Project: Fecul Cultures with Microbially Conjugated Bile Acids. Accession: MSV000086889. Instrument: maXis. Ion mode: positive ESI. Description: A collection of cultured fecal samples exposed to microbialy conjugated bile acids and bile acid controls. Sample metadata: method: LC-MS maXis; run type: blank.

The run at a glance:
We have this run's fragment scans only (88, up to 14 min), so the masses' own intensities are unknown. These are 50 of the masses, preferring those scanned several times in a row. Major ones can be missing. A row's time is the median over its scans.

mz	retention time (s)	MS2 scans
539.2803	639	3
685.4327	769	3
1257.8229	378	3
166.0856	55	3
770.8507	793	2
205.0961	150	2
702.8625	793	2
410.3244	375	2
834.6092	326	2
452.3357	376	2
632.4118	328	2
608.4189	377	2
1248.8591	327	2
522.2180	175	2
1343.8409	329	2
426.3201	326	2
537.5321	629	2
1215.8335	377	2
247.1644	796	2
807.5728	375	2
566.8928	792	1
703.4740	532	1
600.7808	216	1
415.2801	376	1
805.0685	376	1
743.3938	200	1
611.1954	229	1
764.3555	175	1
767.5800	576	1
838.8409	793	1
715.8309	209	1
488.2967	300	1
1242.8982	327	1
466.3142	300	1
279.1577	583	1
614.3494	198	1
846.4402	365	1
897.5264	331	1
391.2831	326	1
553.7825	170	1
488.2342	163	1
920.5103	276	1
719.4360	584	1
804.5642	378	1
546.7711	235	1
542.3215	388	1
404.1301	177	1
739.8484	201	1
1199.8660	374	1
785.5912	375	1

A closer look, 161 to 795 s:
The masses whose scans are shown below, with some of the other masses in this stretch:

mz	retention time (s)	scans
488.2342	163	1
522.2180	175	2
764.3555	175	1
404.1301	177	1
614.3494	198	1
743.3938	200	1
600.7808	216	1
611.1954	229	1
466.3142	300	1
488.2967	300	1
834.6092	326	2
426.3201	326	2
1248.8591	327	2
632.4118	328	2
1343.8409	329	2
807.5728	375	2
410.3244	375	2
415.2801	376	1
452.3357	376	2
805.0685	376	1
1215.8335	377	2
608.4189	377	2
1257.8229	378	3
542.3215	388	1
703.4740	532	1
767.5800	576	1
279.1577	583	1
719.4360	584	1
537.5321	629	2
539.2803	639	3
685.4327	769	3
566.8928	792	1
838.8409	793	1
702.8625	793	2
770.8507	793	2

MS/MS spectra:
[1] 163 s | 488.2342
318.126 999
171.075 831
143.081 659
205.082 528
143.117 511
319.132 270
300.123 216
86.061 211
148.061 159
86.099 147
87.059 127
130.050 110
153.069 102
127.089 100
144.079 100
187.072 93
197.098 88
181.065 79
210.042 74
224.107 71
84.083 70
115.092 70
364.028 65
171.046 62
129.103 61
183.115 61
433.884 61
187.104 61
Ion C20H34N5O9+, likely [M+H]+ of C20H33N5O9; structure open. Confidence 0.72.
Ranked candidates for C20H33N5O9 [M+H]+:
  0.25 CC(C)CC(NC(=O)CN)C(=O)N1CC(O)CC1C(=O)NCC(=O)NC(CCC(=O)O)C(=O)O
  0.03 CCC(C)C(NC(=O)CN)C(=O)N1CC(O)CC1C(=O)NCC(=O)NC(CCC(=O)O)C(=O)O (in silico)
  0.72 other
Peak formulas, by exact mass:
  86.061 C4H8NO+
  129.103 C6H13N2O+
  130.050 C5H8NO3+
  143.081 C6H11N2O2+
  143.117 C7H15N2O+
  153.069 C12H9+
  171.075 C7H11N2O3+
  181.065 C13H9O+
  183.115 C14H15+
  187.072 C7H11N2O4+
  205.082 C7H13N2O5+
  224.107 C15H14NO+
  300.123 C17H18NO4+

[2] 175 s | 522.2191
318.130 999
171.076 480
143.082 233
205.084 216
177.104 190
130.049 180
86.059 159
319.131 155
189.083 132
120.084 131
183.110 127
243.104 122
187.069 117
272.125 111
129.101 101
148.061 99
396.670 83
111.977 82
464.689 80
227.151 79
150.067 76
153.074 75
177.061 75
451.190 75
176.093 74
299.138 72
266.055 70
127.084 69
By mass alone: 86.059 C4H8NO+.

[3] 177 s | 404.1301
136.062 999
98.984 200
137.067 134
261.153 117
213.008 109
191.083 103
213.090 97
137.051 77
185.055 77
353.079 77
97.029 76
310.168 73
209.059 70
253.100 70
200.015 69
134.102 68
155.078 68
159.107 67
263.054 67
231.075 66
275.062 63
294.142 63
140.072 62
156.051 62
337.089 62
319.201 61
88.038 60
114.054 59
By mass alone: 88.038 C3H6NO2+.

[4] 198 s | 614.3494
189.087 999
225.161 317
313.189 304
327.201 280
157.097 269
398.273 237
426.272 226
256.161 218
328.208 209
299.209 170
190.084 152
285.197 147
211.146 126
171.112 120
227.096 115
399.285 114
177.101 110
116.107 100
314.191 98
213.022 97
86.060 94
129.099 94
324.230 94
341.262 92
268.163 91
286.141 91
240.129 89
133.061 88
By mass alone: 86.060 C4H8NO+.

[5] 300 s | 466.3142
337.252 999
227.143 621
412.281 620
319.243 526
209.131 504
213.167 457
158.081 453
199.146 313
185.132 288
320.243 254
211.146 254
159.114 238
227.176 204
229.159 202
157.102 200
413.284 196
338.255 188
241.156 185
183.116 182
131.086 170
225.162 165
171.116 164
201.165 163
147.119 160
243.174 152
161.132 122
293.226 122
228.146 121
glycocholic acid, C26H43NO6, [M+H]+, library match (level 2). SMILES CC(CCC(=O)NCC(=O)O)C1CCC2C3C(O)CC4CC(O)CCC4(C)C3CC(O)C12C Regioisomers cannot be ruled out by MS2.
Peak formulas, by exact mass:
  131.086 C10H11+
  157.102 C12H13+
  158.081 C7H12NO3+ from *C(C)CCC(=O)NCC(=O)O
  161.132 C12H17+
  171.116 C13H15+
  183.116 C14H15+
  185.132 C14H17+
  199.146 C15H19+
  201.165 C15H21+
  209.131 C16H17+
  225.162 C17H21+
  227.143 C16H19O+
  229.159 C16H21O+
  319.243 C24H31+
  320.243 C16H34NO5+
  337.252 C24H33O+

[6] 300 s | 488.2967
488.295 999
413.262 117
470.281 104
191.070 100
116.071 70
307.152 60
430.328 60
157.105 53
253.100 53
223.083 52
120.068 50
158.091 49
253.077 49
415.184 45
Elutes with scan 5, and the two masses fit one molecule, C26H43NO6, as [M+H]+ there and [M+Na]+ here. The ion is then C26H43NNaO6+.

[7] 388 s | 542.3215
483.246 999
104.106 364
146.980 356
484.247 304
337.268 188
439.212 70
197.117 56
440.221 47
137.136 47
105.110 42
Ion C26H50NNaO7P+, likely [M+Na]+ of C26H50NO7P; structure open. Confidence 0.96. Class: Glycerophospholipids.
Peak formulas, by exact mass:
  104.106 C5H14NO+
  197.117 C11H17O3+
  483.246 C23H41NaO7P+

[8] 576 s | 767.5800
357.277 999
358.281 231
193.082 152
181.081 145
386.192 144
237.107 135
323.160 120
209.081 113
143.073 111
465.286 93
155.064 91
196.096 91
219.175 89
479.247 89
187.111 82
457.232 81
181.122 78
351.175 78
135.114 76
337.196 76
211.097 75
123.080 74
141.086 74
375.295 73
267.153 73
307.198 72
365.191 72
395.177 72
Ion C48H79O7+, likely [M+H]+ of C48H78O7; structure open. A better scan would help confirm this. Confidence 0.71.
Ranked candidates for C48H78O7 [M+H]+:
  0.10 CC(CCC(=O)OC1CCC2(C)C(C1)CC(O)C1C2CCC2(C)C(C(C)CCC(=O)O)CCC12)C1CCC2C3C(O)CC4CC(O)CCC4(C)C3CCC12C
  0.03 CC(CCC(=O)OC1CCC2(C)C(CCC3C2CC(O)C2(C)C(C(C)CCC(=O)O)CCC32)C1)C1CCC2C3CCC4CC(O)CCC4(C)C3CC(O)C12C
  0.87 other
Peak formulas, by exact mass:
  123.080 C8H11O+
  181.122 C11H17O2+
  187.111 C13H15O+
  209.081 C11H13O4+
  211.097 C11H15O4+
  219.175 C15H23O+
  337.196 C26H25+
  351.175 C26H23O+
  357.277 C24H37O2+
  365.191 C27H25O+
  465.286 C26H41O7+

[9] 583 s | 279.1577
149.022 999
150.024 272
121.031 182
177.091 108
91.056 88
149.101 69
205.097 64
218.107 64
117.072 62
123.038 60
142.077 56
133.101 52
Ion C16H23O4+, likely [M+H]+ of C16H22O4; structure open. Confidence 0.88. Class: Benzene and substituted derivatives.
Ranked candidates for C16H22O4 [M+H]+:
  0.34 Dibutyl phthalate, CCCCOC(=O)c1ccccc1C(=O)OCCCC
  0.07 Diisobutyl phthalate, CC(C)COC(=O)c1ccccc1C(=O)OCC(C)C
  0.59 other
Peak formulas, by exact mass:
  133.101 C10H13+
  149.022 C8H5O3+
  177.091 C11H13O2+

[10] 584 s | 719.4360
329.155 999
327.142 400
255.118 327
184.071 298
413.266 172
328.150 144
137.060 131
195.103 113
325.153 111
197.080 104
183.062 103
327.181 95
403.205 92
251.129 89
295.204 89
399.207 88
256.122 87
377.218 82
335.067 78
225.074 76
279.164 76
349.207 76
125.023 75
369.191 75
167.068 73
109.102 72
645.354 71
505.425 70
By mass alone: 109.102 C8H13+.

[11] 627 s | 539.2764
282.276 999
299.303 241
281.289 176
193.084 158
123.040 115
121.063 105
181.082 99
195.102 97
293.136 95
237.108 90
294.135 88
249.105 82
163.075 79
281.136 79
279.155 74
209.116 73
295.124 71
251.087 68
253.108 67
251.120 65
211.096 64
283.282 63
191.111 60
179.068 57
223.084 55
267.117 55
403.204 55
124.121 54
Candidate ion formulas, none certain: C27H43N2O7S+ 0.09.

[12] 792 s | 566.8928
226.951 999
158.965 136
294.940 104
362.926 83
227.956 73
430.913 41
Likely salt cluster ion. Confidence 0.80.

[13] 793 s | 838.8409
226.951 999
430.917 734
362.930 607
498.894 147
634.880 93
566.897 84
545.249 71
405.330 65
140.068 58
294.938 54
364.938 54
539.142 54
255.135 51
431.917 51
Likely salt cluster ion. Confidence 0.89.

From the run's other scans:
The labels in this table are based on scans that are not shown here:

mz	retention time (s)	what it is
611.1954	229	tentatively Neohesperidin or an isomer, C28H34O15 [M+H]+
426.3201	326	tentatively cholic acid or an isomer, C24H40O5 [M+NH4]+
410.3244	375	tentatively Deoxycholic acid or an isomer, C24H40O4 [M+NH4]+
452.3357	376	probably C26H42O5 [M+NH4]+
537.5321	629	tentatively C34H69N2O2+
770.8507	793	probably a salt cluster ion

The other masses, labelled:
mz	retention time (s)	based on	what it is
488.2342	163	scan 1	probably C20H33N5O9 [M+H]+
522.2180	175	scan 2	unknown
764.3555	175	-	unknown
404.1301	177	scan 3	unknown
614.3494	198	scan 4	unknown
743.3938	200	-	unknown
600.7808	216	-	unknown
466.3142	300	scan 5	putatively glycocholic acid, C26H43NO6 [M+H]+
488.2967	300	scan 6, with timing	probably [M+Na]+ of the molecule that gives 466.3142 (putatively glycocholic acid)
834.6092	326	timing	probably [2M+NH4]+ of the molecule that gives 426.3201 (tentatively cholic acid or an isomer)
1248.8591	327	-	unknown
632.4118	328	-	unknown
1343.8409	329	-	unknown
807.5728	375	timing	probably [2M+Na]+ of the molecule that gives 410.3244 (tentatively Deoxycholic acid or an isomer)
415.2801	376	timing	probably [M+Na]+ of the molecule that gives 410.3244 (tentatively Deoxycholic acid or an isomer)
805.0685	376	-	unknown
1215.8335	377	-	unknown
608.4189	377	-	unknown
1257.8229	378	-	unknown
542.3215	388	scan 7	probably C26H50NO7P [M+Na]+
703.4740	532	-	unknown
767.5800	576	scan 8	probably C48H78O7 [M+H]+
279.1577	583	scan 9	probably C16H22O4 [M+H]+
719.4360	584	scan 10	unknown
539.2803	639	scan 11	unknown
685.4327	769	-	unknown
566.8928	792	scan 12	probably a salt cluster ion
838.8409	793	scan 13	probably a salt cluster ion
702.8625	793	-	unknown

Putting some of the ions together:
- At 300 s, 2 masses probably come from one molecule, putatively glycocholic acid (C26H43NO6): 466.3142 [M+H]+ and 488.2967 [M+Na]+.
- At 326 s, 2 masses probably come from one molecule, tentatively cholic acid or an isomer (C24H40O5): 426.3201 [M+NH4]+ and 834.6092 [2M+NH4]+.
- At 375 s, 3 masses probably come from one molecule, tentatively Deoxycholic acid or an isomer (C24H40O4): 410.3244 [M+NH4]+, 415.2801 [M+Na]+ and 807.5728 [2M+Na]+.